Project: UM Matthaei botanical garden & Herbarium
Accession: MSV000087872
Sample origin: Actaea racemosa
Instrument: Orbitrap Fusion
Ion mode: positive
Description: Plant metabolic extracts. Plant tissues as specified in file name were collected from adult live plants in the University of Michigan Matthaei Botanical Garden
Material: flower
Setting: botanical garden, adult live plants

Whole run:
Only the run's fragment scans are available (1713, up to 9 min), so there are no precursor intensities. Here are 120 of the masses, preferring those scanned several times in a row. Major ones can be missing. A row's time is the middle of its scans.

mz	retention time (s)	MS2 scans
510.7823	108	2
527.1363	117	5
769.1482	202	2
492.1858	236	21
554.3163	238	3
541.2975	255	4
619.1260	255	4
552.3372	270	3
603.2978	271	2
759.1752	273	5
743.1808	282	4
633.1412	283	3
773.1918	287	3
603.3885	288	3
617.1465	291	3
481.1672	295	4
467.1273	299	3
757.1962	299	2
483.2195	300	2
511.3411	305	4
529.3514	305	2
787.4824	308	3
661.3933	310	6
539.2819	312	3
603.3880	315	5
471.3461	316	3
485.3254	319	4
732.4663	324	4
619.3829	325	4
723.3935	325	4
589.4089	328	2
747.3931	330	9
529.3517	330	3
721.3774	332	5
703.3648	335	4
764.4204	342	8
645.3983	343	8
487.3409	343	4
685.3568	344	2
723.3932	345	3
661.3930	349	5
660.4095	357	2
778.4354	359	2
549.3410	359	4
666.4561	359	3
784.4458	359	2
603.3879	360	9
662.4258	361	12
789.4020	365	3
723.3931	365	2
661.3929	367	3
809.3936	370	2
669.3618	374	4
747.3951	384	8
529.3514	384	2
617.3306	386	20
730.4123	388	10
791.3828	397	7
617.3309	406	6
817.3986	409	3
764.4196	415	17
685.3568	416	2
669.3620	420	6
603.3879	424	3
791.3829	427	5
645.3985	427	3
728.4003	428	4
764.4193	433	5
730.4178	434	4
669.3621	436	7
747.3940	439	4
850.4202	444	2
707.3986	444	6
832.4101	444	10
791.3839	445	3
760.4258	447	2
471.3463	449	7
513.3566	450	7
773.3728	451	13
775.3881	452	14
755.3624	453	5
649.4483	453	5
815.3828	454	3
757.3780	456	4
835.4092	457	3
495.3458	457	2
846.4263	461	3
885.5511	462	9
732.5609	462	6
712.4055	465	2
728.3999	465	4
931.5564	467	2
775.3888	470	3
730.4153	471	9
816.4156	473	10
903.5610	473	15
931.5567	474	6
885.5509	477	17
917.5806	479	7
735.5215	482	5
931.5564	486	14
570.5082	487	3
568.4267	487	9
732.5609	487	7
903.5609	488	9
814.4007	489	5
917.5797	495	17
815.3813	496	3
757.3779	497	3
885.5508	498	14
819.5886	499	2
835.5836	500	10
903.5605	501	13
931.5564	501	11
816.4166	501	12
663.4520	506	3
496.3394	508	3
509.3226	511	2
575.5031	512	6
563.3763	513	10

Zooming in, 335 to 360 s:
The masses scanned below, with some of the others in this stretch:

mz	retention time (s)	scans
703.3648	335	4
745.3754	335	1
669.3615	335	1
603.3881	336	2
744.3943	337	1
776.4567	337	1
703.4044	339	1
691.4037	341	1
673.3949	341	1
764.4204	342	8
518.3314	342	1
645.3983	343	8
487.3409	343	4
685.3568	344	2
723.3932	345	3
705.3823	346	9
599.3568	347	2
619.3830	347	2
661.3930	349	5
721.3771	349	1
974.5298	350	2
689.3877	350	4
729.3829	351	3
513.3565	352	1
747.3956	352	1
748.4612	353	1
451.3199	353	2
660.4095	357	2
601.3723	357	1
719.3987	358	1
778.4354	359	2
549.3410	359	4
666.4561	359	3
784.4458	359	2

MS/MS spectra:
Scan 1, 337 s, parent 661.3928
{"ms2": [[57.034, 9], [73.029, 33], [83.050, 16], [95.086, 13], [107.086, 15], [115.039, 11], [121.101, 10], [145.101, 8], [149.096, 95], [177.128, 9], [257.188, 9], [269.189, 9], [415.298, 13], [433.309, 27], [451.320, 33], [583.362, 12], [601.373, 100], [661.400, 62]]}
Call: Candidate ion formulas, none certain: C37H57O10+, score 0.32; C35H58NaO10+, score 0.09. Losses from the precursor: C2H4O2 to 601.373. Small ions: 145.101 C11H13+, 115.039 C5H7O3+, 107.086 C8H11+, 95.086 C7H11+, 83.050 C5H7O+, 73.029 C3H5O2+, 57.034 C3H5O+.

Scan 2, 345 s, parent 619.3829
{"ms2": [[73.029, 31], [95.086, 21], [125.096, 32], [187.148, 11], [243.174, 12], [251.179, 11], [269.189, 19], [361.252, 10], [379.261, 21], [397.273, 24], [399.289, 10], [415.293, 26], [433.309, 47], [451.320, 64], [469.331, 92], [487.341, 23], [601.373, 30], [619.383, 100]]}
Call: Tentatively CC1CC2OC3(OC2C(C)(C)O)C1C1(C)CCC24CC25CCC(OC2OCC(O)C(O)C2O)C(C)(C)C5CC=C4C1(C)C3O or a related isomer (C35H54O9, [M+H]+). (p = 0.55). Likely class: Steroids and steroid derivatives.
Fragment ions: 73.029 = C3H5O2+; 95.086 = C7H11+; 125.096 = C8H13O+; 243.174 = C17H23O+; 251.179 = C19H23+; 397.273 = C26H37O3+; 399.289 = C26H39O3+; 451.320 = C30H43O3+ (loss of C5H12O6); 469.331 = C30H45O4+ (loss of C5H10O5); 487.341 = C30H47O5+ (loss of C5H8O4); 601.373 = C35H53O8+ (loss of H2O); 619.383 = precursor

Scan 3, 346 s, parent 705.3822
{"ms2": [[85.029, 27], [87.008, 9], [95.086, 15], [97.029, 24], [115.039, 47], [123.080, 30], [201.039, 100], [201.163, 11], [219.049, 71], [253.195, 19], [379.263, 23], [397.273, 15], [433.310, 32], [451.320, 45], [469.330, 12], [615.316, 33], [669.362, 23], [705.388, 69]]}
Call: Likely formula C38H56O12 ([M+H]+, ion C38H57O12+). (p = 0.71).
Fragment ions: 85.029 = C4H5O2+; 87.008 = C3H3O3+; 95.086 = C7H11+; 97.029 = C5H5O2+; 115.039 = C5H7O3+; 123.080 = C8H11O+; 201.163 = C15H21+; 219.049 = C8H11O7+; 253.195 = C19H25+; 379.263 = C26H35O2+; 397.273 = C26H37O3+; 433.310 = C30H41O2+; 451.320 = C30H43O3+; 469.330 = C30H45O4+; 615.316 = C34H47O10+ (loss of C4H10O2); 669.362 = C38H53O10+ (loss of 2 H2O); 705.388 = precursor

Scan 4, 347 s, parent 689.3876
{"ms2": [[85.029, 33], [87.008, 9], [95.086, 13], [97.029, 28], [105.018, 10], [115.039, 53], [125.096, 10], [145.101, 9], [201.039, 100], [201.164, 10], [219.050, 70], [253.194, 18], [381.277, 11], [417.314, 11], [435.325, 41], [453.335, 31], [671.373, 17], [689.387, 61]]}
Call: Ion formula probably C38H57O11+. (p = 0.51).
Fragment ions: 85.029 = C4H5O2+; 87.008 = C3H3O3+; 95.086 = C7H11+; 97.029 = C5H5O2+; 105.018 = C3H5O4+; 115.039 = C5H7O3+; 125.096 = C8H13O+; 145.101 = C11H13+; 201.164 = C15H21+; 219.050 = C8H11O7+; 253.194 = C19H25+; 417.314 = C30H41O+; 435.325 = C30H43O2+; 453.335 = C30H45O3+; 689.387 = precursor

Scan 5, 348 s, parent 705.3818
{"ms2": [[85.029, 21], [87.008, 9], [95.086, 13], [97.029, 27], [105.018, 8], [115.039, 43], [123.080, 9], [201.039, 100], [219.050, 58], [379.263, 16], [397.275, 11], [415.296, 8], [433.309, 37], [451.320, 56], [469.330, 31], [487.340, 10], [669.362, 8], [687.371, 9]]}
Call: Likely formula C38H56O12 ([M+H]+, ion C38H57O12+). (p = 0.72).
Fragment ions: 85.029 = C4H5O2+; 87.008 = C3H3O3+; 95.086 = C7H11+; 97.029 = C5H5O2+; 105.018 = C3H5O4+; 115.039 = C5H7O3+; 123.080 = C8H11O+; 219.050 = C8H11O7+; 379.263 = C26H35O2+; 397.275 = C26H37O3+; 433.309 = C30H41O2+; 451.320 = C30H43O3+; 469.330 = C30H45O4+; 487.340 = C30H47O5+; 669.362 = C38H53O10+ (loss of 2 H2O); 687.371 = C38H55O11+ (loss of H2O)

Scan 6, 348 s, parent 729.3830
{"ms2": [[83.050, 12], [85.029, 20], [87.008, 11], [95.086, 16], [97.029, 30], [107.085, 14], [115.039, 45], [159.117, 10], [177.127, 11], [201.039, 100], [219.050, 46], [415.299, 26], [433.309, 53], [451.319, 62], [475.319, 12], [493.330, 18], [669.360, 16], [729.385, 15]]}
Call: Ion formula probably C40H57O12+. Another ion of the same compound would help confirm this. (p = 0.73).
Fragment ions: 83.050 = C5H7O+; 85.029 = C4H5O2+; 87.008 = C3H3O3+; 95.086 = C7H11+; 97.029 = C5H5O2+; 107.085 = C8H11+; 115.039 = C5H7O3+; 177.127 = C12H17O+; 219.050 = C8H11O7+; 415.299 = C30H39O+; 433.309 = C30H41O2+; 451.319 = C30H43O3+; 475.319 = C32H43O3+; 493.330 = C32H45O4+; 729.385 = precursor

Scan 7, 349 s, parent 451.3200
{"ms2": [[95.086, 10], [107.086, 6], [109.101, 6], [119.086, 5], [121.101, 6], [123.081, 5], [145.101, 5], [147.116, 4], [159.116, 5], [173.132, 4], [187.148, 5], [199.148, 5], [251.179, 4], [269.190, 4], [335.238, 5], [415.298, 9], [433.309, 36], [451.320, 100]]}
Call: Composition C30H43O3+; not identified further. May be an in-source fragment. (p = 0.99).
Fragment ions: 95.086 = C7H11+; 107.086 = C8H11+; 109.101 = C8H13+; 119.086 = C9H11+; 123.081 = C8H11O+; 145.101 = C11H13+; 147.116 = C11H15+; 173.132 = C13H17+; 199.148 = C15H19+; 251.179 = C19H23+; 269.190 = C19H25O+ (loss of C11H18O2); 335.238 = C24H31O+ (loss of C6H12O2); 415.298 = C30H39O+ (loss of 2 H2O); 433.309 = C30H41O2+ (loss of H2O); 451.320 = precursor

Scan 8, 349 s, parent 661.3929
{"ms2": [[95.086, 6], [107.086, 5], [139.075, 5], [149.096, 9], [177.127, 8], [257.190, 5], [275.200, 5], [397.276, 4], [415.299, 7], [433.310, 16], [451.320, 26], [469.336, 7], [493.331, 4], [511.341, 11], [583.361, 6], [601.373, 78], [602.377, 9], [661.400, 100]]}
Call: Losses from the precursor: C2H4O2 to 601.373. Small ions: 107.086 C8H11+, 95.086 C7H11+.

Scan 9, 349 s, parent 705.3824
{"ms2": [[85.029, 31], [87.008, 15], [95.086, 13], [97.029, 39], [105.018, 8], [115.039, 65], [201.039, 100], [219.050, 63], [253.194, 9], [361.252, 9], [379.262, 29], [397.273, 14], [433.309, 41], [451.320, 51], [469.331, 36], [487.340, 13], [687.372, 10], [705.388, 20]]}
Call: Likely formula C38H56O12 ([M+H]+, ion C38H57O12+). (p = 0.73).
Fragment ions: 85.029 = C4H5O2+; 87.008 = C3H3O3+; 95.086 = C7H11+; 97.029 = C5H5O2+; 105.018 = C3H5O4+; 115.039 = C5H7O3+; 219.050 = C8H11O7+; 253.194 = C19H25+; 361.252 = C26H33O+; 379.262 = C26H35O2+; 397.273 = C26H37O3+; 433.309 = C30H41O2+; 451.320 = C30H43O3+; 469.331 = C30H45O4+; 487.340 = C30H47O5+; 687.372 = C38H55O11+ (loss of H2O); 705.388 = precursor

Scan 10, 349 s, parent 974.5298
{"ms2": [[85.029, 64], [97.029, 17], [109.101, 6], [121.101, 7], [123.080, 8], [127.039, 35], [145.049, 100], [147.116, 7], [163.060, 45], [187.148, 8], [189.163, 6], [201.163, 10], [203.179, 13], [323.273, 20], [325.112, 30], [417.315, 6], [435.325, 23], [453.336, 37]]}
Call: Likely formula C48H76O19 ([M+NH4]+, ion C48H80NO19+). (p = 0.97). Likely class: Steroids and steroid derivatives.
Fragment ions: 85.029 = C4H5O2+; 97.029 = C5H5O2+; 109.101 = C8H13+; 123.080 = C8H11O+; 127.039 = C6H7O3+; 145.049 = C6H9O4+; 147.116 = C11H15+; 163.060 = C6H11O5+; 189.163 = C14H21+; 201.163 = C15H21+; 203.179 = C15H23+; 323.273 = C24H35+; 325.112 = C12H21O10+; 417.315 = C30H41O+; 435.325 = C30H43O2+; 453.336 = C30H45O3+

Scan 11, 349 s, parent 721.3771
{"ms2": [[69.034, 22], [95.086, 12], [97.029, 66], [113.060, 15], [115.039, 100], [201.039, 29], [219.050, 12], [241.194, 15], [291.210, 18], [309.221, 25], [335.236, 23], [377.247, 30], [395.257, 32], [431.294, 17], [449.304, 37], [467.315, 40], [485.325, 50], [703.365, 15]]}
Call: Ion formula probably C38H57O13+. A better scan would help confirm this. (p = 0.78).
Fragment ions: 69.034 = C4H5O+; 95.086 = C7H11+; 97.029 = C5H5O2+; 113.060 = C6H9O2+; 115.039 = C5H7O3+; 219.050 = C8H11O7+; 241.194 = C18H25+; 291.210 = C22H27+; 309.221 = C22H29O+; 335.236 = C24H31O+; 377.247 = C26H33O2+; 395.257 = C26H35O3+; 431.294 = C30H39O2+; 449.304 = C30H41O3+; 467.315 = C30H43O4+; 485.325 = C30H45O5+

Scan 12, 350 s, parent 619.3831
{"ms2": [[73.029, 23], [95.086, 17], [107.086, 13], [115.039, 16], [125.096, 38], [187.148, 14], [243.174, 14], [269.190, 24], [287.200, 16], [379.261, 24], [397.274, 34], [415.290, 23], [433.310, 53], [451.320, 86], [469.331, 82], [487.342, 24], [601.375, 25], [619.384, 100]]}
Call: Tentatively CC1CC2OC3(OC2C(C)(C)O)C1C1(C)CCC24CC25CCC(OC2OCC(O)C(O)C2O)C(C)(C)C5CC=C4C1(C)C3O or a related isomer (C35H54O9, [M+H]+). (p = 0.54). Likely class: Steroids and steroid derivatives.
Fragment ions: 73.029 = C3H5O2+; 95.086 = C7H11+; 107.086 = C8H11+; 115.039 = C5H7O3+; 125.096 = C8H13O+; 243.174 = C17H23O+; 269.190 = C19H25O+; 287.200 = C19H27O2+; 397.274 = C26H37O3+; 451.320 = C30H43O3+ (loss of C5H12O6); 469.331 = C30H45O4+ (loss of C5H10O5); 487.342 = C30H47O5+ (loss of C5H8O4); 601.375 = C35H53O8+ (loss of H2O); 619.384 = precursor

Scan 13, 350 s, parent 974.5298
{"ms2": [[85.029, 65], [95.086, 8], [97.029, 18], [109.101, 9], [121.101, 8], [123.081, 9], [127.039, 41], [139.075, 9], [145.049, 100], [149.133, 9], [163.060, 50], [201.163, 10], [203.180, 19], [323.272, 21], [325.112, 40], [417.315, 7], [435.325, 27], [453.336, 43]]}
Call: Likely formula C48H76O19 ([M+NH4]+, ion C48H80NO19+). (p = 0.97). Likely class: Steroids and steroid derivatives.
Fragment ions: 85.029 = C4H5O2+; 95.086 = C7H11+; 97.029 = C5H5O2+; 109.101 = C8H13+; 123.081 = C8H11O+; 127.039 = C6H7O3+; 139.075 = C8H11O2+; 145.049 = C6H9O4+; 149.133 = C11H17+; 163.060 = C6H11O5+; 201.163 = C15H21+; 203.180 = C15H23+; 323.272 = C24H35+; 325.112 = C12H21O10+; 417.315 = C30H41O+; 435.325 = C30H43O2+; 453.336 = C30H45O3+

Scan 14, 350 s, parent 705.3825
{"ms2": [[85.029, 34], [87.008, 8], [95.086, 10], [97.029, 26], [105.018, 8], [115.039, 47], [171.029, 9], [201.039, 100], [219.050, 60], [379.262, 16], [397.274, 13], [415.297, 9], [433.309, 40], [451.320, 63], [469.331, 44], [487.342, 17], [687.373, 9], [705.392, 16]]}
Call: Likely formula C38H56O12 ([M+H]+, ion C38H57O12+). (p = 0.73).
Fragment ions: 85.029 = C4H5O2+; 87.008 = C3H3O3+; 95.086 = C7H11+; 97.029 = C5H5O2+; 105.018 = C3H5O4+; 115.039 = C5H7O3+; 171.029 = C7H7O5+; 219.050 = C8H11O7+; 379.262 = C26H35O2+; 397.274 = C26H37O3+; 433.309 = C30H41O2+; 451.320 = C30H43O3+; 469.331 = C30H45O4+; 487.342 = C30H47O5+; 687.373 = C38H55O11+ (loss of H2O); 705.392 = precursor

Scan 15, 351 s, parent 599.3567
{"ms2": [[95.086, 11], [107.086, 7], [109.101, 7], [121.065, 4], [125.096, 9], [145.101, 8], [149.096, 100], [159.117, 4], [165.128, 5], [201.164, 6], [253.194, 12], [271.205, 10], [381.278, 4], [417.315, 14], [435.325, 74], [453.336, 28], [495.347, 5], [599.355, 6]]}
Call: Ion formula probably C35H51O8+. (p = 0.80).
Fragment ions: 95.086 = C7H11+; 107.086 = C8H11+; 109.101 = C8H13+; 121.065 = C8H9O+; 125.096 = C8H13O+; 145.101 = C11H13+; 149.096 = C10H13O+; 165.128 = C11H17O+; 201.164 = C15H21+; 253.194 = C19H25+; 271.205 = C19H27O+; 381.278 = C26H37O2+; 417.315 = C30H41O+ (loss of C5H10O7); 435.325 = C30H43O2+ (loss of C5H8O6); 453.336 = C30H45O3+ (loss of C5H6O5); 495.347 = C32H47O4+ (loss of C3H4O4); 599.355 = precursor

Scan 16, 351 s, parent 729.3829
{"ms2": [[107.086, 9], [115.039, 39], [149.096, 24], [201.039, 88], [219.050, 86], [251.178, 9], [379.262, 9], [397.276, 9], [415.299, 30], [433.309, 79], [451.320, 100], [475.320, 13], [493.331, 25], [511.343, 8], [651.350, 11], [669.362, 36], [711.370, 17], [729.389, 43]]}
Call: Ion formula probably C40H57O12+. Another ion of the same compound would help confirm this. (p = 0.77).
Fragment ions: 107.086 = C8H11+; 115.039 = C5H7O3+; 149.096 = C10H13O+; 219.050 = C8H11O7+; 379.262 = C26H35O2+; 415.299 = C30H39O+; 433.309 = C30H41O2+; 451.320 = C30H43O3+; 475.320 = C32H43O3+; 493.331 = C32H45O4+; 511.343 = C32H47O5+; 651.350 = C38H51O9+ (loss of C2H6O3); 669.362 = C38H53O10+ (loss of C2H4O2); 729.389 = precursor

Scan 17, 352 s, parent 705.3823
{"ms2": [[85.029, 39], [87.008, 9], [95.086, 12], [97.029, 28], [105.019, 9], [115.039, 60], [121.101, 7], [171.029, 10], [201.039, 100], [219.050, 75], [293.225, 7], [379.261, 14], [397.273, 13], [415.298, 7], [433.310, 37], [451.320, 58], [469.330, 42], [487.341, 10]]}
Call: Likely formula C38H56O12 ([M+H]+, ion C38H57O12+). (p = 0.72).
Fragment ions: 85.029 = C4H5O2+; 87.008 = C3H3O3+; 95.086 = C7H11+; 97.029 = C5H5O2+; 105.019 = C3H5O4+; 115.039 = C5H7O3+; 171.029 = C7H7O5+; 219.050 = C8H11O7+; 397.273 = C26H37O3+; 415.298 = C30H39O+; 433.310 = C30H41O2+; 451.320 = C30H43O3+; 469.330 = C30H45O4+; 487.341 = C30H47O5+

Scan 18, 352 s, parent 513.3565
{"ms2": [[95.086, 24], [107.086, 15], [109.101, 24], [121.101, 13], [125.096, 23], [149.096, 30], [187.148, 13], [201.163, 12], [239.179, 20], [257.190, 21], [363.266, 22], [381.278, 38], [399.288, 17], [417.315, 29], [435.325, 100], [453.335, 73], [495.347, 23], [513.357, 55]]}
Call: Composition C32H49O5+; not identified further. (p = 0.99).
Fragment ions: 95.086 = C7H11+; 107.086 = C8H11+; 109.101 = C8H13+; 125.096 = C8H13O+; 149.096 = C10H13O+; 201.163 = C15H21+; 239.179 = C18H23+; 257.190 = C18H25O+; 381.278 = C26H37O2+ (loss of C6H12O3); 399.288 = C26H39O3+ (loss of C6H10O2); 417.315 = C30H41O+; 435.325 = C30H43O2+ (loss of C2H6O3); 453.335 = C30H45O3+ (loss of C2H4O2); 495.347 = C32H47O4+ (loss of H2O); 513.357 = precursor

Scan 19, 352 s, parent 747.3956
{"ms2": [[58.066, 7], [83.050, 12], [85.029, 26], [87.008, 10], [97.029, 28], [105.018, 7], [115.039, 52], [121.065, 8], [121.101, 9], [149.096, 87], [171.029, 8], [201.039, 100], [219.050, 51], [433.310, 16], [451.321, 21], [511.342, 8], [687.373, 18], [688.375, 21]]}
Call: Likely formula C40H58O13 ([M+H]+, ion C40H59O13+). (p = 0.87). Likely class: Steroids and steroid derivatives.
Fragment ions: 83.050 = C5H7O+; 85.029 = C4H5O2+; 87.008 = C3H3O3+; 97.029 = C5H5O2+; 105.018 = C3H5O4+; 115.039 = C5H7O3+; 121.065 = C8H9O+; 149.096 = C10H13O+; 171.029 = C7H7O5+; 219.050 = C8H11O7+; 433.310 = C30H41O2+; 451.321 = C30H43O3+; 511.342 = C32H47O5+; 687.373 = C38H55O11+ (loss of C2H4O2)

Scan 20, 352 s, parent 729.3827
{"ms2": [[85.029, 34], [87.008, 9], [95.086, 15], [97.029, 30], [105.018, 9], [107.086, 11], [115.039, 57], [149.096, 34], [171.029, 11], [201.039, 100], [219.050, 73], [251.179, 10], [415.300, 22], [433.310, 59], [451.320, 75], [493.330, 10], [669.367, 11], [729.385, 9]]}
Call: Ion formula probably C40H57O12+. Another ion of the same compound would help confirm this. (p = 0.71).
Fragment ions: 85.029 = C4H5O2+; 87.008 = C3H3O3+; 95.086 = C7H11+; 97.029 = C5H5O2+; 105.018 = C3H5O4+; 107.086 = C8H11+; 115.039 = C5H7O3+; 149.096 = C10H13O+; 171.029 = C7H7O5+; 219.050 = C8H11O7+; 251.179 = C19H23+; 415.300 = C30H39O+; 433.310 = C30H41O2+; 451.320 = C30H43O3+; 493.330 = C32H45O4+; 669.367 = C38H53O10+ (loss of C2H4O2); 729.385 = precursor

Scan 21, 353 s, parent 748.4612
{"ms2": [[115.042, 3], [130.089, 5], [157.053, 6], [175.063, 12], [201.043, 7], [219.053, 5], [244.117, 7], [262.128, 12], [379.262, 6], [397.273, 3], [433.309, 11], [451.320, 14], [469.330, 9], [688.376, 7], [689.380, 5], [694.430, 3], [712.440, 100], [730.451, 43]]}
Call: Likely formula C41H65NO11 ([M+H]+, ion C41H66NO11+). (p = 0.71).
Fragment ions: 175.063 = C10H9NO2+•; 244.117 = C11H18NO5+; 262.128 = C11H20NO6+; 379.262 = C26H35O2+; 433.309 = C30H41O2+; 451.320 = C30H43O3+; 469.330 = C30H45O4+; 712.440 = C41H62NO9+ (loss of 2 H2O); 730.451 = C41H64NO10+ (loss of H2O)

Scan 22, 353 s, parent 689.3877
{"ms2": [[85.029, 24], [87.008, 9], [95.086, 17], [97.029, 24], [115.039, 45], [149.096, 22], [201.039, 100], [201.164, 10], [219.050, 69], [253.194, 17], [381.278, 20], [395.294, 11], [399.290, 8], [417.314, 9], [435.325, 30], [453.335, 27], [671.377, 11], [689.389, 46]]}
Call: Ion formula probably C38H57O11+. (p = 0.51).
Fragment ions: 85.029 = C4H5O2+; 87.008 = C3H3O3+; 95.086 = C7H11+; 97.029 = C5H5O2+; 115.039 = C5H7O3+; 149.096 = C10H13O+; 201.164 = C15H21+; 219.050 = C8H11O7+; 253.194 = C19H25+; 381.278 = C26H37O2+; 395.294 = C27H39O2+; 399.290 = C26H39O3+; 417.314 = C30H41O+; 435.325 = C30H43O2+; 453.335 = C30H45O3+; 671.377 = C38H55O10+ (loss of H2O); 689.389 = precursor

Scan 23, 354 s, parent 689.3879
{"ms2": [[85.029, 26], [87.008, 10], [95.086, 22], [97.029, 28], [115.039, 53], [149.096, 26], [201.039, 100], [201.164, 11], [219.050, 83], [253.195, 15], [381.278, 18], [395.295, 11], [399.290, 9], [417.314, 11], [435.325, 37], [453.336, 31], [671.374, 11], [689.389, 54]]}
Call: Ion formula probably C38H57O11+. (p = 0.51).
Fragment ions: 85.029 = C4H5O2+; 87.008 = C3H3O3+; 95.086 = C7H11+; 97.029 = C5H5O2+; 115.039 = C5H7O3+; 149.096 = C10H13O+; 201.164 = C15H21+; 219.050 = C8H11O7+; 253.195 = C19H25+; 381.278 = C26H37O2+; 395.295 = C27H39O2+; 399.290 = C26H39O3+; 417.314 = C30H41O+; 435.325 = C30H43O2+; 453.336 = C30H45O3+; 689.389 = precursor

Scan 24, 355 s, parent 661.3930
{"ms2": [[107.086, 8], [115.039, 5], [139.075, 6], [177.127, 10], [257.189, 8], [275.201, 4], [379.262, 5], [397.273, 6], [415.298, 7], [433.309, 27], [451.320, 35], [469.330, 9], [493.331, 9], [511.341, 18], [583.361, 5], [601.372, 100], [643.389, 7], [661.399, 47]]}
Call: Likely formula C37H56O10 ([M+H]+, ion C37H57O10+). (p = 0.88).
Fragment ions: 107.086 = C8H11+; 115.039 = C5H7O3+; 139.075 = C8H11O2+; 177.127 = C12H17O+; 257.189 = C18H25O+; 275.201 = C18H27O2+; 379.262 = C26H35O2+; 397.273 = C26H37O3+; 433.309 = C30H41O2+; 451.320 = C30H43O3+; 469.330 = C30H45O4+ (loss of C7H12O6); 493.331 = C32H45O4+ (loss of C5H12O6); 511.341 = C32H47O5+ (loss of C5H10O5); 583.361 = C35H51O7+ (loss of C2H6O3); 601.372 = C35H53O8+ (loss of C2H4O2); 661.399 = precursor

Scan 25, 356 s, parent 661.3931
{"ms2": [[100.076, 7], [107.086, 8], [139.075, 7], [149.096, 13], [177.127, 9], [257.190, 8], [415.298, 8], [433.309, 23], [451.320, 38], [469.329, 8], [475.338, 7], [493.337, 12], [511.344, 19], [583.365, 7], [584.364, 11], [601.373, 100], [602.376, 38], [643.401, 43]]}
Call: Likely formula C37H56O10 ([M+H]+, ion C37H57O10+). A better scan would help confirm this. (p = 0.82).
Fragment ions: 107.086 = C8H11+; 139.075 = C8H11O2+; 149.096 = C10H13O+; 177.127 = C12H17O+; 257.190 = C18H25O+; 433.309 = C30H41O2+; 451.320 = C30H43O3+; 469.329 = C30H45O4+ (loss of C7H12O6); 493.337 = C25H49O9+ (loss of C12H8O); 511.344 = C32H47O5+ (loss of C5H10O5); 583.365 = C35H51O7+ (loss of C2H6O3); 601.373 = C35H53O8+ (loss of C2H4O2)

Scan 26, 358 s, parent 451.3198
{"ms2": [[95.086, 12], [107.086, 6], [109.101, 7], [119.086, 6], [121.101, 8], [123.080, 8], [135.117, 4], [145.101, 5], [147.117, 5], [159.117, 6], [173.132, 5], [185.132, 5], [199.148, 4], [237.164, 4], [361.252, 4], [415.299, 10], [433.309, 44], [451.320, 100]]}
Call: Composition C30H43O3+; not identified further. (p = 0.99).
Fragment ions: 95.086 = C7H11+; 107.086 = C8H11+; 109.101 = C8H13+; 119.086 = C9H11+; 123.080 = C8H11O+; 135.117 = C10H15+; 145.101 = C11H13+; 147.117 = C11H15+; 173.132 = C13H17+; 185.132 = C14H17+; 199.148 = C15H19+; 237.164 = C18H21+; 361.252 = C26H33O+ (loss of C4H10O2); 415.299 = C30H39O+ (loss of 2 H2O); 433.309 = C30H41O2+ (loss of H2O); 451.320 = precursor

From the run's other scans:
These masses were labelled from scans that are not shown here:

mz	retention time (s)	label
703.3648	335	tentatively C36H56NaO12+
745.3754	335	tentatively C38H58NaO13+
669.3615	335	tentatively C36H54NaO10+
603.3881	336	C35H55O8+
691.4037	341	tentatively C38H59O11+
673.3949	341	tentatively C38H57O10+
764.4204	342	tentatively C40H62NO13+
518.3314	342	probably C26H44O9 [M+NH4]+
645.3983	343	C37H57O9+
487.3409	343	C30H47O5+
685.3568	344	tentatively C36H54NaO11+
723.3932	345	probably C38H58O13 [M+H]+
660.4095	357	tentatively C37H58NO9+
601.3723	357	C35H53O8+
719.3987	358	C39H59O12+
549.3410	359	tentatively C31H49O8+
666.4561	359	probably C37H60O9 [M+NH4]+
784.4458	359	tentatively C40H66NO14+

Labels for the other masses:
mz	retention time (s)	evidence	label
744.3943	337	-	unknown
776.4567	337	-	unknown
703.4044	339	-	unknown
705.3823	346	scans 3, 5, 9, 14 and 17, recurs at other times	probably C38H56O12 [M+H]+ (perhaps background, or a peak's tail)
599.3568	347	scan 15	tentatively C35H51O8+
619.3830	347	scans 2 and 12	tentatively CC1CC2OC3(OC2C(C)(C)O)C1C1(C)CCC24CC25CCC(OC2OCC(O)C(O)C2O)C(C)(C)C5CC=C4C1(C)C3O or an isomer, C35H54O9 [M+H]+
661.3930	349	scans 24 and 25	probably C37H56O10 [M+H]+
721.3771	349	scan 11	tentatively C38H57O13+
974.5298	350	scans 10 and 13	probably C48H76O19 [M+NH4]+
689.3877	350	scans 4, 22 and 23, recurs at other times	tentatively C38H57O11+ (perhaps background, or a peak's tail)
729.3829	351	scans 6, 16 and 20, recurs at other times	tentatively C40H57O12+ (perhaps background, or a peak's tail)
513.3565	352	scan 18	C32H49O5+
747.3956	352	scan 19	probably C40H58O13 [M+H]+
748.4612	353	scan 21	probably C41H65NO11 [M+H]+
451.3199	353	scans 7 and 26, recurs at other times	C30H43O3+ (perhaps background, or a peak's tail)
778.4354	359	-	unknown